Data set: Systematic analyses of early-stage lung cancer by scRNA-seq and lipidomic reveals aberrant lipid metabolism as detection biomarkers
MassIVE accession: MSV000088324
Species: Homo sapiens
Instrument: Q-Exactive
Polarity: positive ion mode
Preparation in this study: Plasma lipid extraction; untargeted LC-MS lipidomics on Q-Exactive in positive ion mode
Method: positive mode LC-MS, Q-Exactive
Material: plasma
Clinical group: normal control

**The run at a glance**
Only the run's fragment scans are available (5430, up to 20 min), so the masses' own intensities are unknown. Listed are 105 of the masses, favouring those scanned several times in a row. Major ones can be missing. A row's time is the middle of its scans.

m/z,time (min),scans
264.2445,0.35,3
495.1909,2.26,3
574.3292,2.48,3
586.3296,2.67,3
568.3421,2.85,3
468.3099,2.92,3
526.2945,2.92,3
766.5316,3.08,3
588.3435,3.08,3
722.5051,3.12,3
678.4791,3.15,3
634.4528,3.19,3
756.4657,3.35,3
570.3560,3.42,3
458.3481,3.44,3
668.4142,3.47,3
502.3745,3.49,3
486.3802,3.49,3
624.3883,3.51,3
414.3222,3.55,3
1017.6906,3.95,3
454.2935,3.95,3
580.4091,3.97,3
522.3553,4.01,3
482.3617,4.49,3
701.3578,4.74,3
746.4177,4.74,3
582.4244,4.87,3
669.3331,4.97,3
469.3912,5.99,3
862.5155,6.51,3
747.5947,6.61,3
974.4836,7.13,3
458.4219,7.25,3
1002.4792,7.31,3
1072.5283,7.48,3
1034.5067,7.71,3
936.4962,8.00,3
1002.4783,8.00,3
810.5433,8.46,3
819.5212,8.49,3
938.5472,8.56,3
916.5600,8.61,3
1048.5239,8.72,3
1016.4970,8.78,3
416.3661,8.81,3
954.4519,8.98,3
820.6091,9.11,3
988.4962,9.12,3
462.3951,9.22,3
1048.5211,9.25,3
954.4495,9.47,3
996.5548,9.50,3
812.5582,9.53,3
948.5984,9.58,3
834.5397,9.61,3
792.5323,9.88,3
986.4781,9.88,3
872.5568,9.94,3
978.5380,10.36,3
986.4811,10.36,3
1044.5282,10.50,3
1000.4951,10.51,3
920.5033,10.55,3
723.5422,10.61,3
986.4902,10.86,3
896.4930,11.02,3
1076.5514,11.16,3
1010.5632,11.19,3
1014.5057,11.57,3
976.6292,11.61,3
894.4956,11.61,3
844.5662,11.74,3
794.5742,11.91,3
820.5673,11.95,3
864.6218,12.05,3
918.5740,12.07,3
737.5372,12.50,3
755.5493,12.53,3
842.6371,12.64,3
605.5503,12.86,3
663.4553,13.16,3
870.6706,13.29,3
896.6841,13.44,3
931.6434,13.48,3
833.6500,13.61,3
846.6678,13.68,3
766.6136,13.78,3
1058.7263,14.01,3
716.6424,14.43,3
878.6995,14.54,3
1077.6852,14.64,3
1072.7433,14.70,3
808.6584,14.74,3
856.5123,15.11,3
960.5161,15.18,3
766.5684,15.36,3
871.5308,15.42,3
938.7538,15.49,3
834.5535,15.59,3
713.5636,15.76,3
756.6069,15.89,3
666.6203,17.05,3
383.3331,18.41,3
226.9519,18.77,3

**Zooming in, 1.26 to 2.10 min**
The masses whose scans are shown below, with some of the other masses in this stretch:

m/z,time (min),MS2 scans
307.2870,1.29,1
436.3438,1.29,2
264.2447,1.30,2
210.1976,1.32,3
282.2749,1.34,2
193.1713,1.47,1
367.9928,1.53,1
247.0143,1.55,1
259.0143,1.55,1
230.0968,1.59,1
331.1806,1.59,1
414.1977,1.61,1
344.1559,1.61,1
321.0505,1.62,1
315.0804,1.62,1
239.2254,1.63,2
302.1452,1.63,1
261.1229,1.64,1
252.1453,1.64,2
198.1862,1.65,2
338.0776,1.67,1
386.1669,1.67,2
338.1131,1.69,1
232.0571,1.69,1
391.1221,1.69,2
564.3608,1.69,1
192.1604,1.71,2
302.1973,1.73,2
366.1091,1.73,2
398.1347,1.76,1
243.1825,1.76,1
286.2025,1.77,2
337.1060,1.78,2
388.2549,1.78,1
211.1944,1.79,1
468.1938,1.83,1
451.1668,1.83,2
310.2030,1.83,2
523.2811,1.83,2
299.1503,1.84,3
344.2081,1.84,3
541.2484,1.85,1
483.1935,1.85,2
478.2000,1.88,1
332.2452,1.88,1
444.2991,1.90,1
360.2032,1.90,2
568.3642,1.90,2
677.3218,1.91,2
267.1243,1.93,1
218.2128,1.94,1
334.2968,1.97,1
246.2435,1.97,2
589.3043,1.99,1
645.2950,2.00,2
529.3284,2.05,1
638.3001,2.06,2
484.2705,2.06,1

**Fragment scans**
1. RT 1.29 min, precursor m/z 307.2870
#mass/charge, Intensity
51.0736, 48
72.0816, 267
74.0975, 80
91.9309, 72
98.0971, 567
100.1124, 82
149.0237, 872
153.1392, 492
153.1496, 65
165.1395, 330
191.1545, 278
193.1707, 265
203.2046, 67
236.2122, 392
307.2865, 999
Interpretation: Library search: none. No formula scored well. Small ions: 165.1395 C10H17N2+, 100.1124 C6H14N+, 98.0971 C6H12N+, 74.0975 C4H12N+, 72.0816 C4H10N+.

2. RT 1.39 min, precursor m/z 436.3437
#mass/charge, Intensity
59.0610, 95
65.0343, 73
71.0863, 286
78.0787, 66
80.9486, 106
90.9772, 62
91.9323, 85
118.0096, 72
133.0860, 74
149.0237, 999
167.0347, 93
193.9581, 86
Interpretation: Composition C26H46NO4+; not identified further. Class: Benzene and substituted derivatives. This scan alone may not settle the call.
Peak assignments:
  71.0863 C5H11+
  149.0237 C8H5O3+
  167.0347 C8H7O4+

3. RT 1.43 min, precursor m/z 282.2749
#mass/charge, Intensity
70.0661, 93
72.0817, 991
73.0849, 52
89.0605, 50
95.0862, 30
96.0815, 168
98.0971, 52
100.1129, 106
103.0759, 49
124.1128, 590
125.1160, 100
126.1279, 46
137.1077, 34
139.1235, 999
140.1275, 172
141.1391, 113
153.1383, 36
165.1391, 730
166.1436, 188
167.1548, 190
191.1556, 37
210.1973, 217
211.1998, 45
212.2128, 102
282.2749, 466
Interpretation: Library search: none. No formula scored well. Small ions: 72.0817 C4H10N+, 70.0661 C4H8N+.

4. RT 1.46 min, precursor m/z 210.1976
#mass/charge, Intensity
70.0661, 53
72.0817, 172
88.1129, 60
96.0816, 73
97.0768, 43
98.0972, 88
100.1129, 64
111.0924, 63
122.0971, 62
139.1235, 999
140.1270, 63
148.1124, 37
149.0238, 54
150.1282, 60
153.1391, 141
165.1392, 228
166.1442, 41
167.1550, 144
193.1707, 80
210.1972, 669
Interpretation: Ion C12H24N3+, likely [M+H]+ of C12H23N3; structure open.
Peak assignments:
  70.0661 C4H8N+
  72.0817 C4H10N+
  88.1129 C5H14N+
  96.0816 C6H10N+
  97.0768 C5H9N2+
  98.0972 C6H12N+
  100.1129 C6H14N+
  111.0924 C6H11N2+ (loss of C6H13N)
  122.0971 C8H12N+ (loss of C4H12N2)
  139.1235 C8H15N2+ (loss of C4H9N)
  150.1282 C10H16N+ (loss of C2H8N2)
  153.1391 C9H17N2+ (loss of C3H7N)
  165.1392 C10H17N2+ (loss of C2H7N)
  167.1550 C10H19N2+ (loss of C2H5N)
  193.1707 C12H21N2+ (loss of NH3)
  210.1972 precursor

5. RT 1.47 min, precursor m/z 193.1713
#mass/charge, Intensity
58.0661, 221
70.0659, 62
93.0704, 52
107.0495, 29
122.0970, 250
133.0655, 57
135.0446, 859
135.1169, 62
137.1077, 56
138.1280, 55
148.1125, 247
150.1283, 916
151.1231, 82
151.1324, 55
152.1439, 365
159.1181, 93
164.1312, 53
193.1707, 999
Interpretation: Ion formula probably C12H21N2+.
Peak assignments:
  58.0661 C3H8N+
  70.0659 C4H8N+
  93.0704 C7H9+
  122.0970 C8H12N+ (loss of C4H9N)
  135.1169 C10H15+ (loss of C2H6N2)
  137.1077 C8H13N2+ (loss of C4H8)
  138.1280 C9H16N+ (loss of C3H5N)
  148.1125 C10H14N+ (loss of C2H7N)
  150.1283 C10H16N+ (loss of C2H5N)
  151.1231 C9H15N2+ (loss of C3H6)
  152.1439 C10H18N+ (loss of C2H3N)
  193.1707 precursor

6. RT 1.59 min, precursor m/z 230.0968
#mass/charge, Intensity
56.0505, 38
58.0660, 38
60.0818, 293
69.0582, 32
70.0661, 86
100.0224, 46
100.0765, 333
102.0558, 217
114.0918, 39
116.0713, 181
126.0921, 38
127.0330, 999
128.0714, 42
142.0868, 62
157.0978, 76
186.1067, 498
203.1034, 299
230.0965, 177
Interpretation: Formula C9H15N3O2S, ion [M+H]+. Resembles Ergothioneine (C[N+](C)(C)C(Cc1c[nH]c(=S)[nH]1)C(=O)[O-]) but not peak for peak; possibly an isomer. Belongs to Organic acids and derivatives > Carboxylic acids and derivatives.
Peak assignments:
  60.0818 C3H10N+
  100.0224 C4H6NS+
  127.0330 C5H7N2S+
  186.1067 C8H16N3S+ (loss of CO2)
  230.0965 precursor

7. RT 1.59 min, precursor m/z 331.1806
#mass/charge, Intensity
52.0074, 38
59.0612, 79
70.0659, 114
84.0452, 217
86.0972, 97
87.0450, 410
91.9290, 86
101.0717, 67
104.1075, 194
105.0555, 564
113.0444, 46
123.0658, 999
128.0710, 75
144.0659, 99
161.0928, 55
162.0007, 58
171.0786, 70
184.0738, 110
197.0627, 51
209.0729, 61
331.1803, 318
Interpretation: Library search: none. No formula scored well. Small ions: 161.0928 C6H13N2O3+, 105.0555 C4H9O3+, 104.1075 C5H14NO+, 101.0717 C4H9N2O+, 87.0450 C4H7O2+, 86.0972 C5H12N+, 84.0452 C4H6NO+, 70.0659 C4H8N+, 59.0612 C2H7N2+.

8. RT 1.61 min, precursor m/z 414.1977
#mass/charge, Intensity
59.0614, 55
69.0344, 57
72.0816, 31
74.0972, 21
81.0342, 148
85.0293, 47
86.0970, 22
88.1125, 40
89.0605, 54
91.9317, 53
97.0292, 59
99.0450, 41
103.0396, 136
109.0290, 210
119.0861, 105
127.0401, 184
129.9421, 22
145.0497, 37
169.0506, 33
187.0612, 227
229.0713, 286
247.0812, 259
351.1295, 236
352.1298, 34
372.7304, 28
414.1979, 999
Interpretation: Ion formula probably C16H32NO11+.
Peak assignments:
  69.0344 C4H5O+
  72.0816 C4H10N+
  74.0972 C4H12N+
  81.0342 C5H5O+
  85.0293 C4H5O2+
  86.0970 C5H12N+
  88.1125 C5H14N+
  89.0605 C4H9O2+
  97.0292 C5H5O2+
  99.0450 C5H7O2+
  103.0396 C4H7O3+
  109.0290 C6H5O2+
  119.0861 C9H11+
  127.0401 C6H7O3+
  145.0497 C6H9O4+
  169.0506 C8H9O4+
  187.0612 C8H11O5+
  351.1295 C14H23O10+
  414.1979 precursor

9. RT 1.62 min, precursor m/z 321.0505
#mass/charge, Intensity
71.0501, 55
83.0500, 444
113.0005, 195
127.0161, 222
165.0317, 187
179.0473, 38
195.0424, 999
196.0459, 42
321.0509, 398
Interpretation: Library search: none. Candidate ion formulas, none certain: C10H14N2O8P+ 0.08.

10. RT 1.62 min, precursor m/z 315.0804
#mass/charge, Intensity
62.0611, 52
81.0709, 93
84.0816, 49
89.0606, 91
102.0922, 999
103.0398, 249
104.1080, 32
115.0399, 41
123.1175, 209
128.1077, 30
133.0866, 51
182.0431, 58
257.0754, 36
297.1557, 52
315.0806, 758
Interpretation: [M+Na]+ of C10H16N2O8, probably EDTA, O=C(O)CN(CCN(CC(=O)O)CC(=O)O)CC(=O)O. Class: Carboxylic acids and derivatives.
Peak assignments:
  62.0611 C2H8NO+
  81.0709 C6H9+
  84.0816 C5H10N+
  89.0606 C4H9O2+
  102.0922 C5H12NO+
  103.0398 C4H7O3+
  115.0399 C5H7O3+
  133.0866 C6H13O3+
  182.0431 C6H9NNaO4+
  315.0806 precursor
Candidates for C10H16N2O8 [M+Na]+, with the chance of each:
  83% EDTA, O=C(O)CN(CCN(CC(=O)O)CC(=O)O)CC(=O)O
  17% something else

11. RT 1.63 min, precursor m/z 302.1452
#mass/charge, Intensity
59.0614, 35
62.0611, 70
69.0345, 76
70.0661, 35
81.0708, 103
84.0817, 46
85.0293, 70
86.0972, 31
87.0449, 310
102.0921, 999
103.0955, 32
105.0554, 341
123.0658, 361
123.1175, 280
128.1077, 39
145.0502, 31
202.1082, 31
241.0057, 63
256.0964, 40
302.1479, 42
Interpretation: Composition C10H24NO9+; not identified further. This scan alone may not settle the call.
Peak assignments:
  69.0345 C4H5O+
  81.0708 C6H9+
  85.0293 C4H5O2+
  87.0449 C4H7O2+
  105.0554 C4H9O3+
  123.0658 C4H11O4+
  123.1175 C9H15+
  302.1479 precursor

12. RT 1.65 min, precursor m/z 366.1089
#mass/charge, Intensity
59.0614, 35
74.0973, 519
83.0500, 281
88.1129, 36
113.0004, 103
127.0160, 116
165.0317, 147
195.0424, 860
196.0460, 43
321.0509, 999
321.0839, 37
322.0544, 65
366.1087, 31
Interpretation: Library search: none. No formula scored well. Precursor loses C2H7N to 321.0509. Small ions: 74.0973 C4H12N+.

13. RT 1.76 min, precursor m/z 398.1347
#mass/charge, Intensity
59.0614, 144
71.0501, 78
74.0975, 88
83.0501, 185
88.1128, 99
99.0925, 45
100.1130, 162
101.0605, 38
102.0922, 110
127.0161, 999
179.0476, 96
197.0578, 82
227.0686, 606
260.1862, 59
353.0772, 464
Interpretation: Ion C11H30NO10P2+, likely [M+NH4]+ of C11H26O10P2; structure open.
Peak assignments:
  71.0501 C4H7O+
  83.0501 C5H7O+
  127.0161 C2H8O4P+
  179.0476 C6H12O4P+
  197.0578 C6H14O5P+
  227.0686 C7H16O6P+
  353.0772 C9H23O10P2+ (loss of C2H7N)
Candidates for C11H26O10P2 [M+NH4]+, with the chance of each:
  22% CCOP(=O)(OCC)OCC(CO)(CO)COP(=O)(OC)OC (in silico)
  78% something else

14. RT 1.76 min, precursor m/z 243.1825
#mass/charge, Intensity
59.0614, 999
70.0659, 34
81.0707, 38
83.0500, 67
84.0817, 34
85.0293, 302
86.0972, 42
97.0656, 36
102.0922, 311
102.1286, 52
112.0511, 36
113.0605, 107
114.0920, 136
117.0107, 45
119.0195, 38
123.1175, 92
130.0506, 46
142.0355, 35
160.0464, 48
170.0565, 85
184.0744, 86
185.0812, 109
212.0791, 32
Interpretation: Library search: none. Candidate ion formulas, none certain: C11H23N4O2+ 0.11. Small ions: 123.1175 C9H15+, 102.1286 C6H16N+, 59.0614 C2H7N2+.

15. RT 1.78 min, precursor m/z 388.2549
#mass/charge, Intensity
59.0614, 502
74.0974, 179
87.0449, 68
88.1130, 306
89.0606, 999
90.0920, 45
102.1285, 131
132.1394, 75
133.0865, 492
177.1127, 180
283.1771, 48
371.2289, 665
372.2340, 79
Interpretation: Composition C16H38NO9+; not identified further.
Peak assignments:
  87.0449 C4H7O2+
  89.0606 C4H9O2+
  133.0865 C6H13O3+
  177.1127 C8H17O4+
  283.1771 C12H27O7+
  371.2289 C16H35O9+ (loss of NH3)

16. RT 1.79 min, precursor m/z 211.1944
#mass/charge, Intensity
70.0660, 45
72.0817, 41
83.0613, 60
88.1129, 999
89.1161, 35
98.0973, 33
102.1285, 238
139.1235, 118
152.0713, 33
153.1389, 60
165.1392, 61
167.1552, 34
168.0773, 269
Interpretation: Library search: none. No formula scored well. Small ions: 102.1285 C6H16N+, 88.1129 C5H14N+, 83.0613 C4H7N2+.

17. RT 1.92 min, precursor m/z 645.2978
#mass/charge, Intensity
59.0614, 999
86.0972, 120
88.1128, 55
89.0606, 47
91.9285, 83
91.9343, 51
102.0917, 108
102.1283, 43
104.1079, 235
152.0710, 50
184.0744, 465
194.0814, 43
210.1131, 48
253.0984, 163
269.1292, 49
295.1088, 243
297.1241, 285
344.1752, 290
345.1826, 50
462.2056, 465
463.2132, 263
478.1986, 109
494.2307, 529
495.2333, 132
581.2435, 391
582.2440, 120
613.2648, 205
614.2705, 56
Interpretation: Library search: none. No formula scored well. Small ions: 104.1079 C5H14NO+, 88.1128 C5H14N+, 86.0972 C5H12N+, 59.0614 C2H7N2+.

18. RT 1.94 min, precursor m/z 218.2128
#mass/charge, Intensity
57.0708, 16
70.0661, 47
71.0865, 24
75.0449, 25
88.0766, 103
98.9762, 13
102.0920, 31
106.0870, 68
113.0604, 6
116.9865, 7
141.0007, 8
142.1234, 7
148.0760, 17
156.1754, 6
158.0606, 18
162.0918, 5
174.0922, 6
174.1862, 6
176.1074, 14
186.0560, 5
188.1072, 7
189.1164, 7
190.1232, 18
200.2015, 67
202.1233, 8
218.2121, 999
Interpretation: Ion C12H28NO2+, likely [M+H]+ of C12H27NO2; structure open. Class: Organonitrogen compounds.
Peak assignments:
  57.0708 C4H9+
  70.0661 C4H8N+
  71.0865 C5H11+
  75.0449 C3H7O2+
  88.0766 C4H10NO+
  102.0920 C5H12NO+
  106.0870 C4H12NO2+
  156.1754 C10H22N+ (loss of C2H6O2)
  174.1862 C10H24NO+ (loss of C2H4O)
  200.2015 C12H26NO+ (loss of H2O)
  218.2121 precursor
Candidates for C12H27NO2 [M+H]+, with the chance of each:
  44% 2-[2-hydroxyethyl(octyl)amino]ethanol, CCCCCCCCN(CCO)CCO
  56% something else

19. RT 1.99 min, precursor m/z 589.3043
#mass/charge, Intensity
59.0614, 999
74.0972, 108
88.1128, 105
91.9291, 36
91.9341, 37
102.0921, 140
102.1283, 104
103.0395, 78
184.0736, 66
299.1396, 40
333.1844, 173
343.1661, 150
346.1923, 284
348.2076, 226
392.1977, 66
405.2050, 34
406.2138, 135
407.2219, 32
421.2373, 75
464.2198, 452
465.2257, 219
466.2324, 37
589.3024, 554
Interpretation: Tentatively C=CC1=C(C)C(CC2=NC(=Cc3[nH]c(CC4NC(=O)C(C)=C4CC)c(C)c3CCC(=O)O)C(CCC(=O)O)=C2C)NC1=O (C33H40N4O6, [M+H]+). Class: Tetrapyrroles and derivatives. This scan alone may not settle the call.
Peak assignments:
  59.0614 C2H7N2+
  74.0972 C4H12N+
  88.1128 C5H14N+
  102.0921 C5H12NO+
  102.1283 C6H16N+
  103.0395 C4H7O3+
  333.1844 C18H25N2O4+
  346.1923 C22H24N3O+
  348.2076 C22H26N3O+
  392.1977 C23H26N3O3+
  406.2138 C24H28N3O3+
  464.2198 C26H30N3O5+
  589.3024 precursor
Candidates for C33H40N4O6 [M+H]+, with the chance of each:
  55% C=CC1=C(C)C(CC2=NC(=Cc3[nH]c(CC4NC(=O)C(C)=C4CC)c(C)c3CCC(=O)O)C(CCC(=O)O)=C2C)NC1=O
  45% something else

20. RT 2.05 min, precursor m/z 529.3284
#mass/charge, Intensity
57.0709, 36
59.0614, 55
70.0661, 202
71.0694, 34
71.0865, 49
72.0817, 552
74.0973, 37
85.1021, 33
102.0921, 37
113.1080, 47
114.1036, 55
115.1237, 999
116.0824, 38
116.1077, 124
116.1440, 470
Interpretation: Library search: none. Candidate ion formulas, none certain: C30H45N2O6+ 0.21. Small ions: 116.1440 C7H18N+, 115.1237 C6H15N2+, 72.0817 C4H10N+, 70.0661 C4H8N+, 59.0614 C2H7N2+.

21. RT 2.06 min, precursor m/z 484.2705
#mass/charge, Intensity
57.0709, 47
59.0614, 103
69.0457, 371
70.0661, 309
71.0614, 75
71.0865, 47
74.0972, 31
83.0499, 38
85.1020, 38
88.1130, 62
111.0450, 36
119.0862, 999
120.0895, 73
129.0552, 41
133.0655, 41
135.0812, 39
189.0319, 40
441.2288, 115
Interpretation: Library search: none. No formula scored well. Small ions: 119.0862 C9H11+, 88.1130 C5H14N+, 71.0614 C3H7N2+, 70.0661 C4H8N+, 69.0457 C3H5N2+, 59.0614 C2H7N2+.

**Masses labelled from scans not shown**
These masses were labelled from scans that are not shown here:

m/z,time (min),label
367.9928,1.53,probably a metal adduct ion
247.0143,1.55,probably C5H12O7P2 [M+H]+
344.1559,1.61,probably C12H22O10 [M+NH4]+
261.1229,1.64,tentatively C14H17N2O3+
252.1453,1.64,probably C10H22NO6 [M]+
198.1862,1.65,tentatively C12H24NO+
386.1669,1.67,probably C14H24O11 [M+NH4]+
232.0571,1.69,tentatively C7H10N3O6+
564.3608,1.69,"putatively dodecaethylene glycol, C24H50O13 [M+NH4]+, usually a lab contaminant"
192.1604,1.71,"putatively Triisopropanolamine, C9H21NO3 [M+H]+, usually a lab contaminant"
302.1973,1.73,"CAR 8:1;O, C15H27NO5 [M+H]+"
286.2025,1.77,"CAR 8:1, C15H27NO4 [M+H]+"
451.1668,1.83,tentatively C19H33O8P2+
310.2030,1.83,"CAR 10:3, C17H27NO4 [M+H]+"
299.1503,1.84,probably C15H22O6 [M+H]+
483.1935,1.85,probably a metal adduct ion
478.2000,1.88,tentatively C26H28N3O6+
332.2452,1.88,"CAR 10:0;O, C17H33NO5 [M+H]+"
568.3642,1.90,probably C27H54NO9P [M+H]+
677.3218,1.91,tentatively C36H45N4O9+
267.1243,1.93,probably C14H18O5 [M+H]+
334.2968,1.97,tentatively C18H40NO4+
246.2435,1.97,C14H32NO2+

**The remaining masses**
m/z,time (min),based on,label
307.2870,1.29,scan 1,unknown
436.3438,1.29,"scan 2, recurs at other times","probably C26H46NO4+ (perhaps background, or a peak's tail)"
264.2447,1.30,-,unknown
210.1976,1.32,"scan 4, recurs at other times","probably C12H23N3 [M+H]+ (perhaps background, or a peak's tail)"
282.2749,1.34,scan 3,unknown
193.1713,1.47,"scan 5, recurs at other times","tentatively C12H21N2+ (perhaps background, or a peak's tail)"
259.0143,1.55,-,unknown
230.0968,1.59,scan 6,"tentatively Ergothioneine or an isomer, C9H15N3O2S [M+H]+"
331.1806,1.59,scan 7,unknown
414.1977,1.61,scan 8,tentatively C16H32NO11+
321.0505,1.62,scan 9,unknown
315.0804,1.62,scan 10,"likely EDTA, C10H16N2O8 [M+Na]+, usually a lab contaminant"
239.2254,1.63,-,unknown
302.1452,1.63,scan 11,probably C10H24NO9+
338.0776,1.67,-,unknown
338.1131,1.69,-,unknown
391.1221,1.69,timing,probably [M+Na]+ of the molecule that gives 386.1669 (C14H24O11)
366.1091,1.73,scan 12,unknown
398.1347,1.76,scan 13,probably C11H26O10P2 [M+NH4]+
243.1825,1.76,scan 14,unknown
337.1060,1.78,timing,probably [M+K]+ of the molecule that gives 299.1503 (C15H22O6)
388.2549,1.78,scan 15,C16H38NO9+
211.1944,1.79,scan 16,unknown
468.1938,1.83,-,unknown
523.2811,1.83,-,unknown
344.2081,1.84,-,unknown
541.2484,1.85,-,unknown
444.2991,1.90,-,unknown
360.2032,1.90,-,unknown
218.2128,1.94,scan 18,probably C12H27NO2 [M+H]+
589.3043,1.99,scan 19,"tentatively C=CC1=C(C)C(CC2=NC(=Cc3[nH]c(CC4NC(=O)C(C)=C4CC)c(C)c3CCC(=O)O)C(CCC(=O)O)=C2C)NC1=O, C33H40N4O6 [M+H]+"
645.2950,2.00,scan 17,unknown
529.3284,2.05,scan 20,unknown
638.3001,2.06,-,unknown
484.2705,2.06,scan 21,unknown

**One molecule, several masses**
- At 1.67 min, 2 masses probably come from one molecule, C14H24O11: 386.1669 [M+NH4]+ and 391.1221 [M+Na]+.
- At 1.84 min, 2 masses probably come from one molecule, C15H22O6: 299.1503 [M+H]+ and 337.1060 [M+K]+.